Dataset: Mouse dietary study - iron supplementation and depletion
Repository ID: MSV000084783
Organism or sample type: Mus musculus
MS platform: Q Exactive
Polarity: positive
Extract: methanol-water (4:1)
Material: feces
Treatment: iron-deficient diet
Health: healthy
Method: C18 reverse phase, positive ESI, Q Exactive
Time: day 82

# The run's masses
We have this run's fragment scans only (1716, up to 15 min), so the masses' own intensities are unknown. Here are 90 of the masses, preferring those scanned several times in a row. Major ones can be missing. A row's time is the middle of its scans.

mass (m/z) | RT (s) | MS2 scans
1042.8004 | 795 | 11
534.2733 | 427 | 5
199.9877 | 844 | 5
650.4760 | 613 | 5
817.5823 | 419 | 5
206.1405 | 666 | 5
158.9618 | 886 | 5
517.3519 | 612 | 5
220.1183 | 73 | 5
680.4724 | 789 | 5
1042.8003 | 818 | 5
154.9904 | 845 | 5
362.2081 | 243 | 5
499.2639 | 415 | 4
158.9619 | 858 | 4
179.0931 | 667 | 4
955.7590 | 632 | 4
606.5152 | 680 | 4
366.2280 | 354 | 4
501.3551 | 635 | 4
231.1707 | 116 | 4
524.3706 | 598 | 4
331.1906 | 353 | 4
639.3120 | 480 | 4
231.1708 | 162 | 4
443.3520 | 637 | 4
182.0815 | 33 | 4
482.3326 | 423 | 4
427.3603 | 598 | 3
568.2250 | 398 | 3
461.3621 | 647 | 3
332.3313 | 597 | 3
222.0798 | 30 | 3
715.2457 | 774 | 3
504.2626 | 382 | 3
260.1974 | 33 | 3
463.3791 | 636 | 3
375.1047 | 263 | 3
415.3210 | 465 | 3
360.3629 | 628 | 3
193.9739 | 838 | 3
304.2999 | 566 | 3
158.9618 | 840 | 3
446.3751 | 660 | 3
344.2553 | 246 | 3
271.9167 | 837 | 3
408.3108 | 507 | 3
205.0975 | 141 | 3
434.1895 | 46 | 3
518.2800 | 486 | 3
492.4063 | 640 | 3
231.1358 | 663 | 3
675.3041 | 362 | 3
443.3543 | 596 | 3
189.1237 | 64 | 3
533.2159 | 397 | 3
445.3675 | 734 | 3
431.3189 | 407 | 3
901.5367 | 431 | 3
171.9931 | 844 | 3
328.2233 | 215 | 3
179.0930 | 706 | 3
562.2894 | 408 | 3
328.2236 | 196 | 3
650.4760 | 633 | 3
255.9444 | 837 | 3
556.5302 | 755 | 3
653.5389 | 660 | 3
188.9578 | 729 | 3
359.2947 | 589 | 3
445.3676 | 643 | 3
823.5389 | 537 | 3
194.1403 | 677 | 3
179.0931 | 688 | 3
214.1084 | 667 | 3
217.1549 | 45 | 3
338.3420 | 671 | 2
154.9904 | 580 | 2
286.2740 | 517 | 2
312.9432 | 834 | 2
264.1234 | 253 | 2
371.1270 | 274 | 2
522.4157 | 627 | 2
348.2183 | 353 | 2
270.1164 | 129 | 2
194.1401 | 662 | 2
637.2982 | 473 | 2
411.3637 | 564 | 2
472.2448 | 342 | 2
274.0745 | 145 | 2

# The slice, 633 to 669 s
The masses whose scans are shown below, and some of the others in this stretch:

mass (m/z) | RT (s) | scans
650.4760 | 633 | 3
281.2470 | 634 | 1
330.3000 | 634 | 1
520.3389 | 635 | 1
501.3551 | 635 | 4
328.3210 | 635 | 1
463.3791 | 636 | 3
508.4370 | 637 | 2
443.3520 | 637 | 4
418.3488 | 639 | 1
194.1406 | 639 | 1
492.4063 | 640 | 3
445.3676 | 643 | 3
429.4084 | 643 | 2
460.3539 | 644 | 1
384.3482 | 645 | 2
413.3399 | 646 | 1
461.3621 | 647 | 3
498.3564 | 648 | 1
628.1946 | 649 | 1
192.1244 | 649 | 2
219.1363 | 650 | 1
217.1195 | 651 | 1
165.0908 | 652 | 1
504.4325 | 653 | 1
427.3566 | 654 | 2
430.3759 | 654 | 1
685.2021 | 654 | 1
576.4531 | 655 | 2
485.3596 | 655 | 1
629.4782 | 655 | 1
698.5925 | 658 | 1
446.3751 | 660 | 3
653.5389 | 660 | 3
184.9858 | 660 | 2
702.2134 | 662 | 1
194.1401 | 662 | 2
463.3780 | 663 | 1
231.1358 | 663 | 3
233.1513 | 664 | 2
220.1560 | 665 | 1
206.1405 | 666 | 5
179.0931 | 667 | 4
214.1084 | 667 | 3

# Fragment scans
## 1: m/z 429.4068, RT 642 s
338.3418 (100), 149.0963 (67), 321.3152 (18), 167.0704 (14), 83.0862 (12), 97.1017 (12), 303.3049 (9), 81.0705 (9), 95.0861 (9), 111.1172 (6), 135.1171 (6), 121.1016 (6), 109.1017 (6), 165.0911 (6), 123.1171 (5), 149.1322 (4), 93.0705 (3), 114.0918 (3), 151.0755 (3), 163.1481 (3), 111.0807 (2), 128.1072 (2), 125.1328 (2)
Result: Best ion formula, uncertain: C25H53N2O3+.
Peak assignments: 81.0705 C6H9+; 83.0862 C6H11+; 95.0861 C7H11+; 97.1017 C7H13+; 109.1017 C8H13+; 111.1172 C8H15+; 121.1016 C9H13+; 123.1171 C9H15+; 135.1171 C10H15+; 149.0963 C10H13O+; 149.1322 C11H17+; 165.0911 C10H13O2+; 303.3049 C22H39+; 321.3152 C22H41O+; 338.3418 C22H44NO+ (C3H9NO2 lost)

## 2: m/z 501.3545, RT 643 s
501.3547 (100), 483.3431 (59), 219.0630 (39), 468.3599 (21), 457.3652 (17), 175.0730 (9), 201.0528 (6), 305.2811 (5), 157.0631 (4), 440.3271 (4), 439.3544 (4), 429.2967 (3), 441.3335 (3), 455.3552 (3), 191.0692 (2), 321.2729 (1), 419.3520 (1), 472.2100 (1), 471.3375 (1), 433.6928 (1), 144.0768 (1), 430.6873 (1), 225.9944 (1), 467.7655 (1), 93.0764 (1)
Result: Ion C29H50NaO5+, likely [M+Na]+ of C29H50O5; structure open.

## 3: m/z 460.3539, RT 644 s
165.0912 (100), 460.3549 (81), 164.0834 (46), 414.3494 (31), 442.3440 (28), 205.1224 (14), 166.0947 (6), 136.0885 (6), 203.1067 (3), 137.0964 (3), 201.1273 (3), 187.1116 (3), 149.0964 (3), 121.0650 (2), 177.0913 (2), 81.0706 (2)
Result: Neutral losses: H2O to 442.3440, CH2O2 to 414.3494. Candidate ion formulas, none certain: C27H46N3O3+ 0.81; C25H51NO4P+ 0.19. If right, neutral C27H45N3O3, [M+H]+. Assuming C27H46N3O3+: assigned ions: 442.3440 C27H44N3O2+, 414.3494 C26H44N3O+, 205.1224 C13H17O2+, 165.0912 C10H13O2+.

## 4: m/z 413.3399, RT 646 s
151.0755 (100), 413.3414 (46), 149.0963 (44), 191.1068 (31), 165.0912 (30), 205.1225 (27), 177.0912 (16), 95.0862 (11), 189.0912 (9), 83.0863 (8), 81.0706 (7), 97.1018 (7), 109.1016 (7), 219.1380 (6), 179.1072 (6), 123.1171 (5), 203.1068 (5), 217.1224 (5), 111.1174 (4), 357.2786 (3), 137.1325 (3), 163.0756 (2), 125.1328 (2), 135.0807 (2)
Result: Best ion formula, uncertain: C28H45O2+. A better scan would help confirm this.
Structure candidates for C28H44O2 [M+H]+, most likely first: CC(C)=CCCC(C)CCCC(C)=CCCC1(C)CCc2cc(O)c(C)c(C)c2O1: 22%; CC(=CCCC1(C)CCc2c(C)c(O)cc(C)c2O1)CCC=C(C)CCCC(C)C: 10%; something else: 68%
Peak assignments: 81.0706 C6H9+; 83.0863 C6H11+; 95.0862 C7H11+; 97.1018 C7H13+; 109.1016 C8H13+; 123.1171 C9H15+; 149.0963 C10H13O+; 151.0755 C9H11O2+; 165.0912 C10H13O2+; 177.0912 C11H13O2+; 179.1072 C11H15O2+; 189.0912 C12H13O2+; 191.1068 C12H15O2+; 203.1068 C13H15O2+; 205.1225 C13H17O2+; 217.1224 C14H17O2+; 219.1380 C14H19O2+; 413.3414 C28H45O2+ precursor

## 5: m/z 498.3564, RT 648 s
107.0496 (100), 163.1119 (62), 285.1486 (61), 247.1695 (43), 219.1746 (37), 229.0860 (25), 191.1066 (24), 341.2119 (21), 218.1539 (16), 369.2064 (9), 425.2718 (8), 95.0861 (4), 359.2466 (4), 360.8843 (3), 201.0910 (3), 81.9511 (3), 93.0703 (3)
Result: Ion C31H48NO4+, likely [M+NH4]+ of C31H44O4; structure open.
Peak assignments: 107.0496 C7H7O+; 163.1119 C11H15O+; 191.1066 C12H15O2+; 218.1539 C14H20NO+; 219.1746 C15H23O+; 229.0860 C14H13O3+; 247.1695 C16H23O2+; 285.1486 C18H21O3+; 341.2119 C22H29O3+; 369.2064 C23H29O4+; 425.2718 C27H37O4+ (C4H11N lost)

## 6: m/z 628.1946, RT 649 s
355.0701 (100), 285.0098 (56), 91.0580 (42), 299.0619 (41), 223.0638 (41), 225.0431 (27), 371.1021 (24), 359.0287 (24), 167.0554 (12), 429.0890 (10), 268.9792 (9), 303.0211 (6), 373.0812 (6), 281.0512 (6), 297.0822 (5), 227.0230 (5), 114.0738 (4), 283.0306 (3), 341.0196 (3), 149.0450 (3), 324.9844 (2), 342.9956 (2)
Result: Likely siloxane background ion.

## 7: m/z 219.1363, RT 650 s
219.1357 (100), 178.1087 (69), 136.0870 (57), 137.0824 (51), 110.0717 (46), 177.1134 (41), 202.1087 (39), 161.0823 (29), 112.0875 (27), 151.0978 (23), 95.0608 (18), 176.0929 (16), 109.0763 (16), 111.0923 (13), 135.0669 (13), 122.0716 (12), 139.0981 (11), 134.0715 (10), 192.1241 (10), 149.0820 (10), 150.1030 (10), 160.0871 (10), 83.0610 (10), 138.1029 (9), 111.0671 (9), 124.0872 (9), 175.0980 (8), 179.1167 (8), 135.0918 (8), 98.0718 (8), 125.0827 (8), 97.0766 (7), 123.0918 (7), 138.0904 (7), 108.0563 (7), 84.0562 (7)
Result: Best ion formula, uncertain: C10H15N6+.
Peak assignments: 83.0610 C4H7N2+; 84.0562 C3H6N3+; 95.0608 C5H7N2+; 97.0766 C5H9N2+; 98.0718 C4H8N3+; 108.0563 C5H6N3+; 109.0763 C6H9N2+; 110.0717 C5H8N3+; 111.0671 C4H7N4+; 111.0923 C6H11N2+; 112.0875 C5H10N3+; 122.0716 C6H8N3+ (C4H7N3 lost); 123.0918 C7H11N2+ (C3H4N4 lost); 124.0872 C6H10N3+ (C4H5N3 lost); 125.0827 C5H9N4+ (C5H6N2 lost); 134.0715 C7H8N3+ (C3H7N3 lost); 135.0669 C6H7N4+ (C4H8N2 lost); 135.0918 C8H11N2+ (C2H4N4 lost); 136.0870 C7H10N3+ (C3H5N3 lost); 137.0824 C6H9N4+ (C4H6N2 lost); 138.1029 C7H12N3+ (C3H3N3 lost); 139.0981 C6H11N4+ (C4H4N2 lost); 149.0820 C7H9N4+ (C3H6N2 lost); 150.1030 C8H12N3+ (C2H3N3 lost); 151.0978 C7H11N4+ (C3H4N2 lost); 160.0871 C9H10N3+ (CH5N3 lost); 161.0823 C8H9N4+ (C2H6N2 lost); 175.0980 C9H11N4+ (CH4N2 lost); 176.0929 C8H10N5+ (C2H5N lost); 178.1087 C8H12N5+ (C2H3N lost); 192.1241 C9H14N5+ (HCN lost); 202.1087 C10H12N5+ (NH3 lost); 219.1357 C10H15N6+ precursor

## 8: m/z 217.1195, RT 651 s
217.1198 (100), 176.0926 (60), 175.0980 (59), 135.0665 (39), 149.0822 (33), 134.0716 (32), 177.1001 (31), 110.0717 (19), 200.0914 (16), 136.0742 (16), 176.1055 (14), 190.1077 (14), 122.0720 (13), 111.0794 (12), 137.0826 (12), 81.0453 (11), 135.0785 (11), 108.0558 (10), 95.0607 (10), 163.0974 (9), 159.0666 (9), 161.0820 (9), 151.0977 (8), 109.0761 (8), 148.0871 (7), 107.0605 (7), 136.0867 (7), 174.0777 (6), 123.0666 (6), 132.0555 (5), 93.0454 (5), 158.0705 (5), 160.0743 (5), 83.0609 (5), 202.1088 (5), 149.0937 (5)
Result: Best ion formula, uncertain: C10H13N6+.
Peak assignments: 81.0453 C4H5N2+; 83.0609 C4H7N2+; 93.0454 C5H5N2+; 95.0607 C5H7N2+; 107.0605 C6H7N2+; 108.0558 C5H6N3+; 109.0761 C6H9N2+; 110.0717 C5H8N3+; 122.0720 C6H8N3+ (C4H5N3 lost); 123.0666 C5H7N4+ (C5H6N2 lost); 132.0555 C7H6N3+ (C3H7N3 lost); 134.0716 C7H8N3+ (C3H5N3 lost); 135.0665 C6H7N4+ (C4H6N2 lost); 135.0785 C7H9N3+•; 136.0742 C6H8N4+•; 136.0867 C7H10N3+ (C3H3N3 lost); 137.0826 C6H9N4+ (C4H4N2 lost); 148.0871 C8H10N3+ (C2H3N3 lost); 149.0822 C7H9N4+ (C3H4N2 lost); 151.0977 C7H11N4+ (C3H2N2 lost); 159.0666 C8H7N4+ (C2H6N2 lost); 161.0820 C8H9N4+ (C2H4N2 lost); 163.0974 C8H11N4+ (C2H2N2 lost); 174.0777 C8H8N5+ (C2H5N lost); 175.0980 C9H11N4+ (CH2N2 lost); 176.0926 C8H10N5+ (C2H3N lost); 176.1055 C9H12N4+•; 217.1198 C10H13N6+ precursor

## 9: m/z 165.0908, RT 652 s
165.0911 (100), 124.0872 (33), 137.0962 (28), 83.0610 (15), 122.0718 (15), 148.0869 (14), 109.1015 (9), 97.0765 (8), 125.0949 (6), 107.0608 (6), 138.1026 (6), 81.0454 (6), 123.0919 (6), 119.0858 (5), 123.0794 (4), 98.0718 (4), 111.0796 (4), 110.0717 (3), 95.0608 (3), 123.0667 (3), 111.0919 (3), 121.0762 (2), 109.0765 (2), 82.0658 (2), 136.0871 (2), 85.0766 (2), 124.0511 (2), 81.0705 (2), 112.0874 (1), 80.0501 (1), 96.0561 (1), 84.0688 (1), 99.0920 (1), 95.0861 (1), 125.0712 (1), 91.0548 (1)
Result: Best ion formula, uncertain: C10H13O2+. A better scan would help confirm this.

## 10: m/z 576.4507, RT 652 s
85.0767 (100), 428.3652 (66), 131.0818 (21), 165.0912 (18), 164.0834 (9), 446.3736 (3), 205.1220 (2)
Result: Fragments with one fitting formula: 131.0818 C5H11N2O2+, 85.0767 C4H9N2+.

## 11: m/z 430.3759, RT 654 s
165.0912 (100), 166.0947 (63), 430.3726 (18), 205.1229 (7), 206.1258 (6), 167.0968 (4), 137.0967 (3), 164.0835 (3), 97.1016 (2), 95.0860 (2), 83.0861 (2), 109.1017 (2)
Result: Best ion formula, uncertain: C29H49O2+. What was isolated is the M+1 isotope of that ion.

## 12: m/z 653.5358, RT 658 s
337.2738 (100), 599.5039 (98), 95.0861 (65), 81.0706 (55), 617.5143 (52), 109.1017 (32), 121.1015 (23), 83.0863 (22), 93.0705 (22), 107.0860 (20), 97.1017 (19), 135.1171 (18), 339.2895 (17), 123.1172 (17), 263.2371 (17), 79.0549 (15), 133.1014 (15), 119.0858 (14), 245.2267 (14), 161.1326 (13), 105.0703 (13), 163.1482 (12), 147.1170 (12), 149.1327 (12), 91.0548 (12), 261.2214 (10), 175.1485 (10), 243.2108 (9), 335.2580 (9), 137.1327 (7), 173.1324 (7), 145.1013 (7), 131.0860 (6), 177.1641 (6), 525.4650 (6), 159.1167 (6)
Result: Best ion formula, uncertain: C39H73O7+.
Peak assignments: 79.0549 C6H7+; 81.0706 C6H9+; 83.0863 C6H11+; 91.0548 C7H7+; 93.0705 C7H9+; 95.0861 C7H11+; 97.1017 C7H13+; 105.0703 C8H9+; 107.0860 C8H11+; 109.1017 C8H13+; 119.0858 C9H11+; 121.1015 C9H13+; 123.1172 C9H15+; 131.0860 C10H11+; 133.1014 C10H13+; 135.1171 C10H15+; 137.1327 C10H17+; 145.1013 C11H13+; 147.1170 C11H15+; 149.1327 C11H17+; 159.1167 C12H15+; 161.1326 C12H17+; 163.1482 C12H19+; 173.1324 C13H17+; 175.1485 C13H19+; 177.1641 C13H21+; 243.2108 C18H27+; 245.2267 C18H29+; 261.2214 C18H29O+; 263.2371 C18H31O+; 335.2580 C21H35O3+; 337.2738 C21H37O3+; 339.2895 C21H39O3+; 599.5039 C39H67O4+ (3 H2O lost); 617.5143 C39H69O5+ (2 H2O lost)

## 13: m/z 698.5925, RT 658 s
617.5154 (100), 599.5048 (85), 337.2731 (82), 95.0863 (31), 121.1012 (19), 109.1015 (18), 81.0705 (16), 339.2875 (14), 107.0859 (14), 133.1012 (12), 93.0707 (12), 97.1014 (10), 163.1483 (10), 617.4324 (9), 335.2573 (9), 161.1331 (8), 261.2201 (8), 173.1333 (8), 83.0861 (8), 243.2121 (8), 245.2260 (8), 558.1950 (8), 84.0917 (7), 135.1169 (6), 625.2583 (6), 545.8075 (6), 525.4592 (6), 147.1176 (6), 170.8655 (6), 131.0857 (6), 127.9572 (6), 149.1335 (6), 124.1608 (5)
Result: Best ion formula, uncertain: C41H80NO7+.
Peak assignments: 81.0705 C6H9+; 83.0861 C6H11+; 93.0707 C7H9+; 95.0863 C7H11+; 97.1014 C7H13+; 107.0859 C8H11+; 109.1015 C8H13+; 121.1012 C9H13+; 131.0857 C10H11+; 133.1012 C10H13+; 135.1169 C10H15+; 147.1176 C11H15+; 149.1335 C11H17+; 161.1331 C12H17+; 163.1483 C12H19+; 173.1333 C13H17+; 243.2121 C18H27+; 245.2260 C18H29+; 337.2731 C21H37O3+; 599.5048 C39H67O4+; 617.5154 C39H69O5+

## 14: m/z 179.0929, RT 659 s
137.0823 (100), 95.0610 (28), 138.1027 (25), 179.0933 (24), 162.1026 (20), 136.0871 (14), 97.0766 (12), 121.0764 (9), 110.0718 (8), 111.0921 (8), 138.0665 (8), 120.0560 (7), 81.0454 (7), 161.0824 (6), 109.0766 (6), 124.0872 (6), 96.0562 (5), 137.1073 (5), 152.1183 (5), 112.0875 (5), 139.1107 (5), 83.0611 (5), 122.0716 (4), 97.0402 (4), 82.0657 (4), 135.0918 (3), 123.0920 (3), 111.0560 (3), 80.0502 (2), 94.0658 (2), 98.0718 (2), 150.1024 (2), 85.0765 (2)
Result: Ion C8H11N4O+, likely [M+H]+ of C8H10N4O; structure open.
Peak assignments: 81.0454 C4H5N2+ (C4H6N2O lost); 83.0611 C4H7N2+ (C4H4N2O lost); 95.0610 C5H7N2+ (C3H4N2O lost); 96.0562 C4H6N3+ (C4H5NO lost); 97.0766 C5H9N2+ (C3H2N2O lost); 109.0766 C6H9N2+ (C2H2N2O lost); 110.0718 C5H8N3+ (C3H3NO lost); 111.0921 C6H11N2+ (C2N2O lost); 112.0875 C5H10N3+ (C3HNO lost); 120.0560 C6H6N3+ (C2H5NO lost); 121.0764 C7H9N2+ (CH2N2O lost); 122.0716 C6H8N3+ (C2H3NO lost); 124.0872 C6H10N3+ (C2HNO lost); 136.0871 C7H10N3+ (HNCO lost); 137.0823 C6H9N4+ (C2H2O lost); 138.0665 C6H8N3O+ (C2H3N lost); 161.0824 C8H9N4+ (H2O lost); 179.0933 C8H11N4O+ precursor

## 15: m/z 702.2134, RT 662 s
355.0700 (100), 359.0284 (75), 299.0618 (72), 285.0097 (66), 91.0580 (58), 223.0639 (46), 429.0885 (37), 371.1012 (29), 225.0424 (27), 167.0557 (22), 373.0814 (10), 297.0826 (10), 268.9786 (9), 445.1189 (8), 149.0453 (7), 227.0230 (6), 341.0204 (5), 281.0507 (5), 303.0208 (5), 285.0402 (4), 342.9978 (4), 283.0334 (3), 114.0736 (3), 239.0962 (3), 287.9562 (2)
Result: Likely siloxane background ion.

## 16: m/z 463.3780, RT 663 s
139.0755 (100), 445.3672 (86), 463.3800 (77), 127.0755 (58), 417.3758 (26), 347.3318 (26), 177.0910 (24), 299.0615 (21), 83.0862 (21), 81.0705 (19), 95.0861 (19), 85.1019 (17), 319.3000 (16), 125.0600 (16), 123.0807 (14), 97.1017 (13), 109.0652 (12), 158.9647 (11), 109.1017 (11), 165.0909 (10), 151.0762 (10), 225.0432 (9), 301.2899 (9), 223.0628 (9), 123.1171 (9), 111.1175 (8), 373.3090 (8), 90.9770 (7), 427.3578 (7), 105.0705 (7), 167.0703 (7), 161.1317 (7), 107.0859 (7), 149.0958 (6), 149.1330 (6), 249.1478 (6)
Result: Ion C29H51O4+, likely [M+H]+ of C29H50O4; structure open.
Structure candidates for C29H50O4 [M+H]+, most likely first: Alpha-Tocospiro A, CC(=O)C1(O)C(C)=C(C)C(=O)C12CCC(C)(CCCC(C)CCCC(C)CCCC(C)C)O2: 15%; CC(=O)C12OC(C)(CCCC(C)CCCC(C)CCCC(C)C)CCC1(O)C(=O)C(C)=C2C: 9%; CC1=C(CCC(C)(O)CCCC(C)CCCC(C)CCCC(C)C)C(=O)C2(C)OC2(C)C1=O: 5%; CC1=C(C)C(=O)C2(C)OC(C)(CCCC(C)CCCC(C)CCCC(C)C)CCC2(O)C1=O: 4%; CC1=C(C)C(=O)C2(CCC(C)(O)CCCC(C)CCCC(C)CCCC(C)C)OC2(C)C1=O: 4%; something else: 63%
Peak assignments: 81.0705 C6H9+; 83.0862 C6H11+; 85.1019 C6H13+; 95.0861 C7H11+; 97.1017 C7H13+; 105.0705 C8H9+; 107.0859 C8H11+; 109.0652 C7H9O+; 109.1017 C8H13+; 111.1175 C8H15+; 123.0807 C8H11O+; 123.1171 C9H15+; 125.0600 C7H9O2+; 127.0755 C7H11O2+; 139.0755 C8H11O2+; 149.0958 C10H13O+; 149.1330 C11H17+; 151.0762 C9H11O2+; 165.0909 C10H13O2+; 167.0703 C9H11O3+; 177.0910 C11H13O2+; 301.2899 C22H37+; 319.3000 C22H39O+; 347.3318 C24H43O+; 417.3758 C28H49O2+ (CH2O2 lost); 427.3578 C29H47O2+ (2 H2O lost); 445.3672 C29H49O3+ (H2O lost); 463.3800 C29H51O4+ precursor

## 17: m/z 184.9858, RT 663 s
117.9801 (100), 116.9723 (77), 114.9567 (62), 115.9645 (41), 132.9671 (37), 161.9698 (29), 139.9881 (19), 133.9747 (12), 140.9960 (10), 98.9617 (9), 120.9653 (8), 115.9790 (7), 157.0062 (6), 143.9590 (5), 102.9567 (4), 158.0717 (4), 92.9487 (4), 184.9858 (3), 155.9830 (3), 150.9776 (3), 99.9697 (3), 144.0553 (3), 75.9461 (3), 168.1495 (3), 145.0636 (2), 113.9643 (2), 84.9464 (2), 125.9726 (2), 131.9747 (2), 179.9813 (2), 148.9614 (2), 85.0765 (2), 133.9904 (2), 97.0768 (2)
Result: Likely inorganic or metal-containing ion.

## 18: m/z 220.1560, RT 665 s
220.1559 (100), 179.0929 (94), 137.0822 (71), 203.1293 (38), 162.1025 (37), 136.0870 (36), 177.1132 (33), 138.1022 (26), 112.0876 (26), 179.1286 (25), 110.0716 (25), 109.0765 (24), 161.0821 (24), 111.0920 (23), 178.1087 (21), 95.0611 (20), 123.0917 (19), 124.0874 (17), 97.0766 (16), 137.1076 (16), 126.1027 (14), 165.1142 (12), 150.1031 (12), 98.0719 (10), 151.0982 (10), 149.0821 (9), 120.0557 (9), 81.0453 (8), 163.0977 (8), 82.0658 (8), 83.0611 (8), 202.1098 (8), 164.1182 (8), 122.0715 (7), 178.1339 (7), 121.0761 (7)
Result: Best ion formula, uncertain: C11H18N5+.
Peak assignments: 81.0453 C4H5N2+; 82.0658 C5H8N+; 83.0611 C4H7N2+; 95.0611 C5H7N2+; 97.0766 C5H9N2+; 98.0719 C4H8N3+; 109.0765 C6H9N2+; 110.0716 C5H8N3+; 111.0920 C6H11N2+; 112.0876 C5H10N3+; 120.0557 C6H6N3+; 121.0761 C7H9N2+ (C4H9N3 lost); 122.0715 C6H8N3+ (C5H10N2 lost); 123.0917 C7H11N2+ (C4H7N3 lost); 124.0874 C6H10N3+ (C5H8N2 lost); 126.1027 C6H12N3+ (C5H6N2 lost); 136.0870 C7H10N3+ (C4H8N2 lost); 137.0822 C6H9N4+ (C5H9N lost); 137.1076 C8H13N2+ (C3H5N3 lost); 138.1022 C7H12N3+ (C4H6N2 lost); 149.0821 C7H9N4+ (C4H9N lost); 150.1031 C8H12N3+ (C3H6N2 lost); 151.0982 C7H11N4+ (C4H7N lost); 161.0821 C8H9N4+ (C3H9N lost); 162.1025 C9H12N3+ (C2H6N2 lost); 163.0977 C8H11N4+ (C3H7N lost); 164.1182 C9H14N3+ (C2H4N2 lost); 165.1142 C8H13N4+ (C3H5N lost); 178.1087 C8H12N5+ (C3H6 lost); 178.1339 C10H16N3+ (CH2N2 lost); 203.1293 C11H15N4+ (NH3 lost); 220.1559 C11H18N5+ precursor

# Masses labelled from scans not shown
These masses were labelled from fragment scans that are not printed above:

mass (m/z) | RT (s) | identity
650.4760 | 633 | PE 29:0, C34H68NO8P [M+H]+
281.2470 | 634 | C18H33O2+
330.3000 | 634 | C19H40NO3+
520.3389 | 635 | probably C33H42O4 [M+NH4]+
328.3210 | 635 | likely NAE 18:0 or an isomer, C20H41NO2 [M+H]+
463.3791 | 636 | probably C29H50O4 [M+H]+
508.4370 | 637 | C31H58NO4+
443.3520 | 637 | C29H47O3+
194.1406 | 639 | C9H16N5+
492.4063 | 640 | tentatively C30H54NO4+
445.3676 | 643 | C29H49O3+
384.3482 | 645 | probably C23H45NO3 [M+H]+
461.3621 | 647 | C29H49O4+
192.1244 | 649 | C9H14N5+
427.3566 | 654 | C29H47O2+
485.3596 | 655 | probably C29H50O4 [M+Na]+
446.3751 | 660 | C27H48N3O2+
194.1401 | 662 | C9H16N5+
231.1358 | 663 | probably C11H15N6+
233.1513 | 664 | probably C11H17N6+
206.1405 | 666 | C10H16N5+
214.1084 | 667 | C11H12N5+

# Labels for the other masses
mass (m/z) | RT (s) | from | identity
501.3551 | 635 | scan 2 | probably C29H50O5 [M+Na]+
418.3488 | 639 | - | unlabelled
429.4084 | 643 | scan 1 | tentatively C25H53N2O3+
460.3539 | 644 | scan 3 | unlabelled
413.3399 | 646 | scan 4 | tentatively C28H45O2+
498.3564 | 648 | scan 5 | probably C31H44O4 [M+NH4]+
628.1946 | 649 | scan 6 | probably a siloxane background ion
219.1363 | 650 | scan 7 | tentatively C10H15N6+
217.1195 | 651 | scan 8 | tentatively C10H13N6+
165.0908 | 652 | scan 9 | tentatively C10H13O2+
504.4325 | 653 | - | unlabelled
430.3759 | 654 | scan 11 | perhaps an isotope peak of C29H49O2+
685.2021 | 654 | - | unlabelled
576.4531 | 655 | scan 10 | unlabelled
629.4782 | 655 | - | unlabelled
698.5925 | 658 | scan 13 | tentatively C41H80NO7+
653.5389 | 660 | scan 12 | tentatively C39H73O7+
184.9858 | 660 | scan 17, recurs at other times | probably an inorganic or metal-containing ion (perhaps background, or a peak's tail)
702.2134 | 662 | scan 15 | probably a siloxane background ion
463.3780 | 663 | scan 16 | probably C29H50O4 [M+H]+
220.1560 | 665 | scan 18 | tentatively C11H18N5+
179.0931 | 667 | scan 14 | probably C8H10N4O [M+H]+